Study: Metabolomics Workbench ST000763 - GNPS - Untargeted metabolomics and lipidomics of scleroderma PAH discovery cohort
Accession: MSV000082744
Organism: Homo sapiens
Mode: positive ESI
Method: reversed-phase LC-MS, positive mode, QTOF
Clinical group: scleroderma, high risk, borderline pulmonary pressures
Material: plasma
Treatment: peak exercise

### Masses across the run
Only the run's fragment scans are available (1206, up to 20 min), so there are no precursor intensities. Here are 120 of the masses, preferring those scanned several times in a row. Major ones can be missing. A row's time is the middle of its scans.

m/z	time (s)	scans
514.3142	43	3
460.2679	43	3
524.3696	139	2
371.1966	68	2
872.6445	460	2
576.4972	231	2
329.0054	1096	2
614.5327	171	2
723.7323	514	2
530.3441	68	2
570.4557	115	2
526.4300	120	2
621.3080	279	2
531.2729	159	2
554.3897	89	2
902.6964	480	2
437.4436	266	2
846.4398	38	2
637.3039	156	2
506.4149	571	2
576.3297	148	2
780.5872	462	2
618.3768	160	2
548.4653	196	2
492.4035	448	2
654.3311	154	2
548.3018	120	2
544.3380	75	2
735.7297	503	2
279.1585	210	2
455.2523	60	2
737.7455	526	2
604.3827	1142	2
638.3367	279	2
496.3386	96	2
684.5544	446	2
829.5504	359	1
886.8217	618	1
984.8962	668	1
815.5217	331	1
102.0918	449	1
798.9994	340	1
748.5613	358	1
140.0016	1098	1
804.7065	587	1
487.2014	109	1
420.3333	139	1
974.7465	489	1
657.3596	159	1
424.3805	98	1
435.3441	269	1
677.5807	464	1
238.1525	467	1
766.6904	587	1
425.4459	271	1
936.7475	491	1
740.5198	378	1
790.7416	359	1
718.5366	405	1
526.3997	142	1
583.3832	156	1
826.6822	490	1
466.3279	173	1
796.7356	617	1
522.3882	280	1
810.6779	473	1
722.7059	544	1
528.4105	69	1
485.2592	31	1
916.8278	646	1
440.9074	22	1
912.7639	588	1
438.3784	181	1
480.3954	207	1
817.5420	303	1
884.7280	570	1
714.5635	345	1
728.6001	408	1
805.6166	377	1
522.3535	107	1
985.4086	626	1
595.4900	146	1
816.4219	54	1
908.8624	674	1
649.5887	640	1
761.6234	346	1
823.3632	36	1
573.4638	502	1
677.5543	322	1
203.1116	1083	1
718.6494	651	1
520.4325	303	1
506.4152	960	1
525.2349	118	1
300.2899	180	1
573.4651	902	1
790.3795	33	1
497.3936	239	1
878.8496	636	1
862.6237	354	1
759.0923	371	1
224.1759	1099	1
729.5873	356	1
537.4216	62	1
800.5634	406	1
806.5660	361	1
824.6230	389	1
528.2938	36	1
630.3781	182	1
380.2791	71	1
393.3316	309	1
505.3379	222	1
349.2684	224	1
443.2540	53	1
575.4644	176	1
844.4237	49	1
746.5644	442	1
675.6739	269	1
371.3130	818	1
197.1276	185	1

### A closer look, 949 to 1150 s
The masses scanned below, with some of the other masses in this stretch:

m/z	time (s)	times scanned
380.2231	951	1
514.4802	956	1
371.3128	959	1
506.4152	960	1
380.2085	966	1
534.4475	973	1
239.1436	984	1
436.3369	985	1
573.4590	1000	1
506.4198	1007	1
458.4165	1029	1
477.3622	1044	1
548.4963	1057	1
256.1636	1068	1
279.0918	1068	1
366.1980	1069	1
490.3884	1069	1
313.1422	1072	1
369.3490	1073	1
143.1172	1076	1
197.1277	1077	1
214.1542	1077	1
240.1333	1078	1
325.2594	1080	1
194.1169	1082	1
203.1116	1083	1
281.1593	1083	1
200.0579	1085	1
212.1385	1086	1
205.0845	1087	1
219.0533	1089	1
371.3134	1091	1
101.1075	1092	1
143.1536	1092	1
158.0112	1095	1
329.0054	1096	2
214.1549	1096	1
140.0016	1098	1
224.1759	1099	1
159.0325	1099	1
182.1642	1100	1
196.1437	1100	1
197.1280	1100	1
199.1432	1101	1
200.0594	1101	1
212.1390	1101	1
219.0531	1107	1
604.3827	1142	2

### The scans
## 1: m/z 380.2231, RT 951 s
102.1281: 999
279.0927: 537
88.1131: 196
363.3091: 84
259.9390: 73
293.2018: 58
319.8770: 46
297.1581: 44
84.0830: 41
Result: Fragments with one fitting formula: 102.1281 C6H16N+, 88.1131 C5H14N+. Tentative formulas, best first: C21H34NO3S+, score 0.33.

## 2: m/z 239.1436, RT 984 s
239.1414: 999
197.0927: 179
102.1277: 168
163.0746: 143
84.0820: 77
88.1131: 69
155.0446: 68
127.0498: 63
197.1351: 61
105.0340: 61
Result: Fragments with one fitting formula: 102.1277 C6H16N+, 88.1131 C5H14N+.

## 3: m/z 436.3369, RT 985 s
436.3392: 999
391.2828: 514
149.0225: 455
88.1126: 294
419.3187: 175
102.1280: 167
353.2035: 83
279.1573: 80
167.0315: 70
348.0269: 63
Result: Fragments with one fitting formula: 102.1280 C6H16N+, 88.1126 C5H14N+.

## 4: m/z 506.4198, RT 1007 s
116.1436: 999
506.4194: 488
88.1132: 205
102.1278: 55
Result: Fragments with one fitting formula: 116.1436 C7H18N+, 102.1278 C6H16N+, 88.1132 C5H14N+. Tentative formulas, best first: C31H56NO4+, score 0.74. If right, neutral C31H55NO4, [M+H]+.

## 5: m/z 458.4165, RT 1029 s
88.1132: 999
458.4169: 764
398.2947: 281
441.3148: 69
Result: Fragments with one fitting formula: 88.1132 C5H14N+. Tentative formulas, best first: C27H56NO4+, score 0.29.

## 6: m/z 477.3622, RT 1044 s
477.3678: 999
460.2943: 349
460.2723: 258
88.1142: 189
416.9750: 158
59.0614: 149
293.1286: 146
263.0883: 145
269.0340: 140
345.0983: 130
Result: Fragments with one fitting formula: 59.0614 C2H7N2+.

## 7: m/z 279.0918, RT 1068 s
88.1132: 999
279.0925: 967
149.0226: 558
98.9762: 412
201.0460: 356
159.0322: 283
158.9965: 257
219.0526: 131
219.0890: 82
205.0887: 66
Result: Neutral losses: C6H6 to 201.0460. Best ion formula, uncertain: C18H16OP+. Much of the strong signal is not assigned to this ion.

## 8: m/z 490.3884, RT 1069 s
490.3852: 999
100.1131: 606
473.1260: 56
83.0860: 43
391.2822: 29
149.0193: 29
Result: Likely formula C30H51NO4 ([M+H]+, ion C30H52NO4+).

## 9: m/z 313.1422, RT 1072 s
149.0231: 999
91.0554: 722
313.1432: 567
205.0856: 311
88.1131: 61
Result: [M+H]+ of C19H20O4; probably Benzyl butyl phthalate, CCCCOC(=O)c1ccccc1C(=O)OCc1ccccc1 or a near isomer. Class: Benzene and substituted derivatives.
Structure candidates for C19H20O4 [M+H]+, most likely first: Benzyl butyl phthalate, CCCCOC(=O)c1ccccc1C(=O)OCc1ccccc1: 44% | other: 56%

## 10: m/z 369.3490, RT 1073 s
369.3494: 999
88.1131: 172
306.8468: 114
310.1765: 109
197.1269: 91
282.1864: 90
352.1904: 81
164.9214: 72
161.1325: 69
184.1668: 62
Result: Fragments with one fitting formula: 161.1325 C12H17+, 88.1131 C5H14N+.

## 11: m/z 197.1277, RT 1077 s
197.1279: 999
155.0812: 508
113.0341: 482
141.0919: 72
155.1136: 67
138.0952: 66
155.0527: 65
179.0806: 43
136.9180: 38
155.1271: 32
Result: Neutral losses: C3H6 to 155.0812. Likely formula C10H16N2O2 ([M+H]+, ion C10H17N2O2+). A better scan would help confirm this.

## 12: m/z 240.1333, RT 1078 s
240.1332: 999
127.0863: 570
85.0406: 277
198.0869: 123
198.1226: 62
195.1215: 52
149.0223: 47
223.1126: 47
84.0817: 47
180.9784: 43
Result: Neutral losses: C2H2O to 198.1226, C3H6 to 198.0869. Fragment formulas: 198.1226 C9H16N3O2+, 198.0869 C8H12N3O3+, 127.0863 C6H11N2O+, 85.0406 C3H5N2O+, 84.0817 C5H10N+. Best ion formula, uncertain: C11H18N3O3+.

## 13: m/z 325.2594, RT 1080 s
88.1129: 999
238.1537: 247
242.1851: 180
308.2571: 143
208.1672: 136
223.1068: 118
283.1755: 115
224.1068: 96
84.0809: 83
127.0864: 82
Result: Fragments with one fitting formula: 88.1129 C5H14N+, 84.0809 C5H10N+. Tentative formulas, best first: C17H33N4O2+, score 0.17.

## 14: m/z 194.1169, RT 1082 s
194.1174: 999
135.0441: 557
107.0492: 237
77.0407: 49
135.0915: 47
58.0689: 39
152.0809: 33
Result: Neutral losses: C3H9N to 135.0441. Composition C11H16NO2+; not identified further. A better scan would help confirm this.

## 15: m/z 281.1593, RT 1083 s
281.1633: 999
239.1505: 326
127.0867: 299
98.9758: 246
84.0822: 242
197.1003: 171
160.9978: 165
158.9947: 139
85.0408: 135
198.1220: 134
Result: Neutral losses: C2H2O to 239.1505. Fragments with one fitting formula: 85.0408 C3H5N2O+.

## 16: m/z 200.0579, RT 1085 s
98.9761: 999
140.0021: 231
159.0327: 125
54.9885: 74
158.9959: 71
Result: Reads as calcium adduct ion (CaC7H14NO3+).

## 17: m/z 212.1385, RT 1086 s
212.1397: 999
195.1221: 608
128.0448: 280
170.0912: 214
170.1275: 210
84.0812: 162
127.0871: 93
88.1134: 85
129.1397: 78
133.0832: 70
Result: Neutral losses: C2H2O to 170.1275, C3H6 to 170.0912. Best ion formula, uncertain: C10H18N3O2+. The call may need more than this one scan.

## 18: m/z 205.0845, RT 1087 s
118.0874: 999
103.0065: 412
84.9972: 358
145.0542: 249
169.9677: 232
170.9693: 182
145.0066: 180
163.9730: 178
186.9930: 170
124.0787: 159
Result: Reads as calcium adduct ion (CaC6H17N2O3+). A better scan would help confirm this.

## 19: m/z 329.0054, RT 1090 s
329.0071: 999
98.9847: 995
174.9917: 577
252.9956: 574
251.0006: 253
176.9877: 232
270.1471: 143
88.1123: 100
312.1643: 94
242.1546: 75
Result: Fragments with one fitting formula: 88.1123 C5H14N+.

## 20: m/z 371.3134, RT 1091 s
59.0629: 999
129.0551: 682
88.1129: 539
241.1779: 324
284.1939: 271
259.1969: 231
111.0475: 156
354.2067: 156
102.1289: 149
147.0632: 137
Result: Fragments with one fitting formula: 129.0551 C6H9O3+, 102.1289 C6H16N+, 88.1129 C5H14N+.

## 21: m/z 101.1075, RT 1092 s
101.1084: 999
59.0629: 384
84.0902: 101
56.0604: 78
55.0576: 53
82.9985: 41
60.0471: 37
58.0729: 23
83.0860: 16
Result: Best ion formula, uncertain: C5H13N2+. May be an in-source fragment.

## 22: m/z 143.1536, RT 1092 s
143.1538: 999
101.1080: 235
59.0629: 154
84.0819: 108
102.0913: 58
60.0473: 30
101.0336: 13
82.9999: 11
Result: Neutral losses: C3H6 to 101.1080. Fragment formulas: 101.1080 C5H13N2+, 84.0819 C5H10N+. Likely formula C8H18N2 ([M+H]+, ion C8H19N2+). Class: Organonitrogen compounds.
Structure candidates for C8H18N2 [M+H]+, most likely first: N,N'-di(propan-2-yl)ethene-1,2-diamine, CC(C)NC=CNC(C)C: 6% | N,N'-di(propan-2-yl)ethanimidamide, CC(=NC(C)C)NC(C)C: 6% | other: 88%

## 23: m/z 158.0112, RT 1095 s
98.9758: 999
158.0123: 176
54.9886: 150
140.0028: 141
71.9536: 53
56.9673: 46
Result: Reads as inorganic or metal-containing ion.

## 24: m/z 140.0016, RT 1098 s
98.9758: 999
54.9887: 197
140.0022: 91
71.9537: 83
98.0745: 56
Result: Reads as inorganic or metal-containing ion.

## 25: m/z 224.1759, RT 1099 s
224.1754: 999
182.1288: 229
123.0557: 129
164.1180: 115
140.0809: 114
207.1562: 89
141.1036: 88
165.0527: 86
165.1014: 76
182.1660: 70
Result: Neutral losses: C2H2O to 182.1660, C3H6 to 182.1288. Tentative formulas, best first: C12H22N3O+, score 0.12.

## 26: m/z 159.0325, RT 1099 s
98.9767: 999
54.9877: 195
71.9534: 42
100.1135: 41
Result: Reads as inorganic or metal-containing ion.

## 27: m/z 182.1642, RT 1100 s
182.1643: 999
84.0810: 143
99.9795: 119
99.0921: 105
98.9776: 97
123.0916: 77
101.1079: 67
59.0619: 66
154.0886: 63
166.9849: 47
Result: Neutral losses: C3H9N to 123.0916. Best ion formula, uncertain: C10H20N3+. A better scan would help confirm this.

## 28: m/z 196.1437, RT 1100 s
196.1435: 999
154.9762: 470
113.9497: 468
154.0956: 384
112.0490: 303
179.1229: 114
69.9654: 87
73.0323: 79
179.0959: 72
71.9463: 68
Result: Best ion formula, uncertain: C10H18N3O+. This ion alone may not settle the call. Much of the strong signal is not assigned to this ion.

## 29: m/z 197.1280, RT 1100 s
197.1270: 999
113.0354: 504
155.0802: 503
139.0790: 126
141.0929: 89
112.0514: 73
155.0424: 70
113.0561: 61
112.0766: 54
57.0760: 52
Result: Likely formula C10H16N2O2 ([M+H]+, ion C10H17N2O2+).
Structure candidates for C10H16N2O2 [M+H]+, most likely first: 1,3-dipropylpyrimidine-2,4-dione, CCCn1ccc(=O)n(CCC)c1=O: 16% | other: 84%

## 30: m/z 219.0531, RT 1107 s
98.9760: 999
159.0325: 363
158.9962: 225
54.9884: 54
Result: Reads as metal adduct ion.

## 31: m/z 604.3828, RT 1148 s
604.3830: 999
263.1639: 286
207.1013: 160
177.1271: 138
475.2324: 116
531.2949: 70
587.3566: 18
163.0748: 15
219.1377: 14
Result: Tentatively Cc1cc(CCC(=O)OCCOCCOCCOC(=O)CCc2cc(C)c(O)c(C(C)(C)C)c2)cc(C(C)(C)C)c1O (C34H50O8, [M+NH4]+).
Structure candidates for C34H50O8 [M+NH4]+, most likely first: Cc1cc(CCC(=O)OCCOCCOCCOC(=O)CCc2cc(C)c(O)c(C(C)(C)C)c2)cc(C(C)(C)C)c1O: 68% | Cc1cc(O)c(C(C)(C)C)cc1CCC(=O)OCCOCCOCCOC(=O)CCc1cc(C(C)(C)C)c(O)cc1C: 5% | other: 27%

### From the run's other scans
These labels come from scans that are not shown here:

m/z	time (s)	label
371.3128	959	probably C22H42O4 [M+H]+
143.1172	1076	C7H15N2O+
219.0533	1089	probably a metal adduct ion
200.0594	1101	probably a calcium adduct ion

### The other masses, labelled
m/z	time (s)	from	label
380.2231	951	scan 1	not assigned
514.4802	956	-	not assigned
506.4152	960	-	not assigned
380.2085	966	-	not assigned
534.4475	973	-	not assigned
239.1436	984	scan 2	not assigned
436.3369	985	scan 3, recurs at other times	not assigned (perhaps background, or a peak's tail)
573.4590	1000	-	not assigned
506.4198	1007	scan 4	not assigned
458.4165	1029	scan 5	not assigned
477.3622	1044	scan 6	not assigned
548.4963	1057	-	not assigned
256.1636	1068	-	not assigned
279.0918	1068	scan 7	tentatively C18H16OP+ (the spectrum may be mixed)
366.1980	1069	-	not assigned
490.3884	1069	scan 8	probably C30H51NO4 [M+H]+
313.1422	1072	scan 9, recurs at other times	likely Benzyl butyl phthalate or an isomer, C19H20O4 [M+H]+, usually a lab contaminant (perhaps background, or a peak's tail)
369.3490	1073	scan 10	not assigned
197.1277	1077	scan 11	probably C10H16N2O2 [M+H]+
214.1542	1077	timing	probably [M+NH4]+ of the molecule that gives 197.1277 (C10H16N2O2)
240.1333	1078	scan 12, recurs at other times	tentatively C11H18N3O3+ (perhaps background, or a peak's tail)
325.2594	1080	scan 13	not assigned
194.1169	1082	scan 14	probably C11H16NO2+
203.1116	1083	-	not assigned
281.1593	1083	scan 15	not assigned
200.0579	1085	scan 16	probably a calcium adduct ion
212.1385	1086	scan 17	tentatively C10H18N3O2+
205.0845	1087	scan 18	probably a calcium adduct ion
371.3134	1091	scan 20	not assigned
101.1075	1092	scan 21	tentatively C5H13N2+
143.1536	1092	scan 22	probably C8H18N2 [M+H]+
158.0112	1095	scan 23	probably an inorganic or metal-containing ion
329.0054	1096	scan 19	not assigned
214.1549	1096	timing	probably [M+NH4]+ of the molecule that gives 197.1280 (C10H16N2O2)
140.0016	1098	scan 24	probably an inorganic or metal-containing ion
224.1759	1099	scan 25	not assigned
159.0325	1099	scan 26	probably an inorganic or metal-containing ion
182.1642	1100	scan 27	tentatively C10H20N3+
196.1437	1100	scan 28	tentatively C10H18N3O+ (the spectrum may be mixed)
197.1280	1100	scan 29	probably C10H16N2O2 [M+H]+
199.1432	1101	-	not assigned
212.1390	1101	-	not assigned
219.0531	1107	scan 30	probably a metal adduct ion
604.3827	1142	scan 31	tentatively Cc1cc(CCC(=O)OCCOCCOCCOC(=O)CCc2cc(C)c(O)c(C(C)(C)C)c2)cc(C(C)(C)C)c1O, C34H50O8 [M+NH4]+, usually a lab contaminant

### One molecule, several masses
- At 1077 s, 2 masses probably come from one molecule, C10H16N2O2: 197.1277 [M+H]+ and 214.1542 [M+NH4]+.
- At 1100 s, 2 masses probably come from one molecule, C10H16N2O2: 197.1280 [M+H]+ and 214.1549 [M+NH4]+.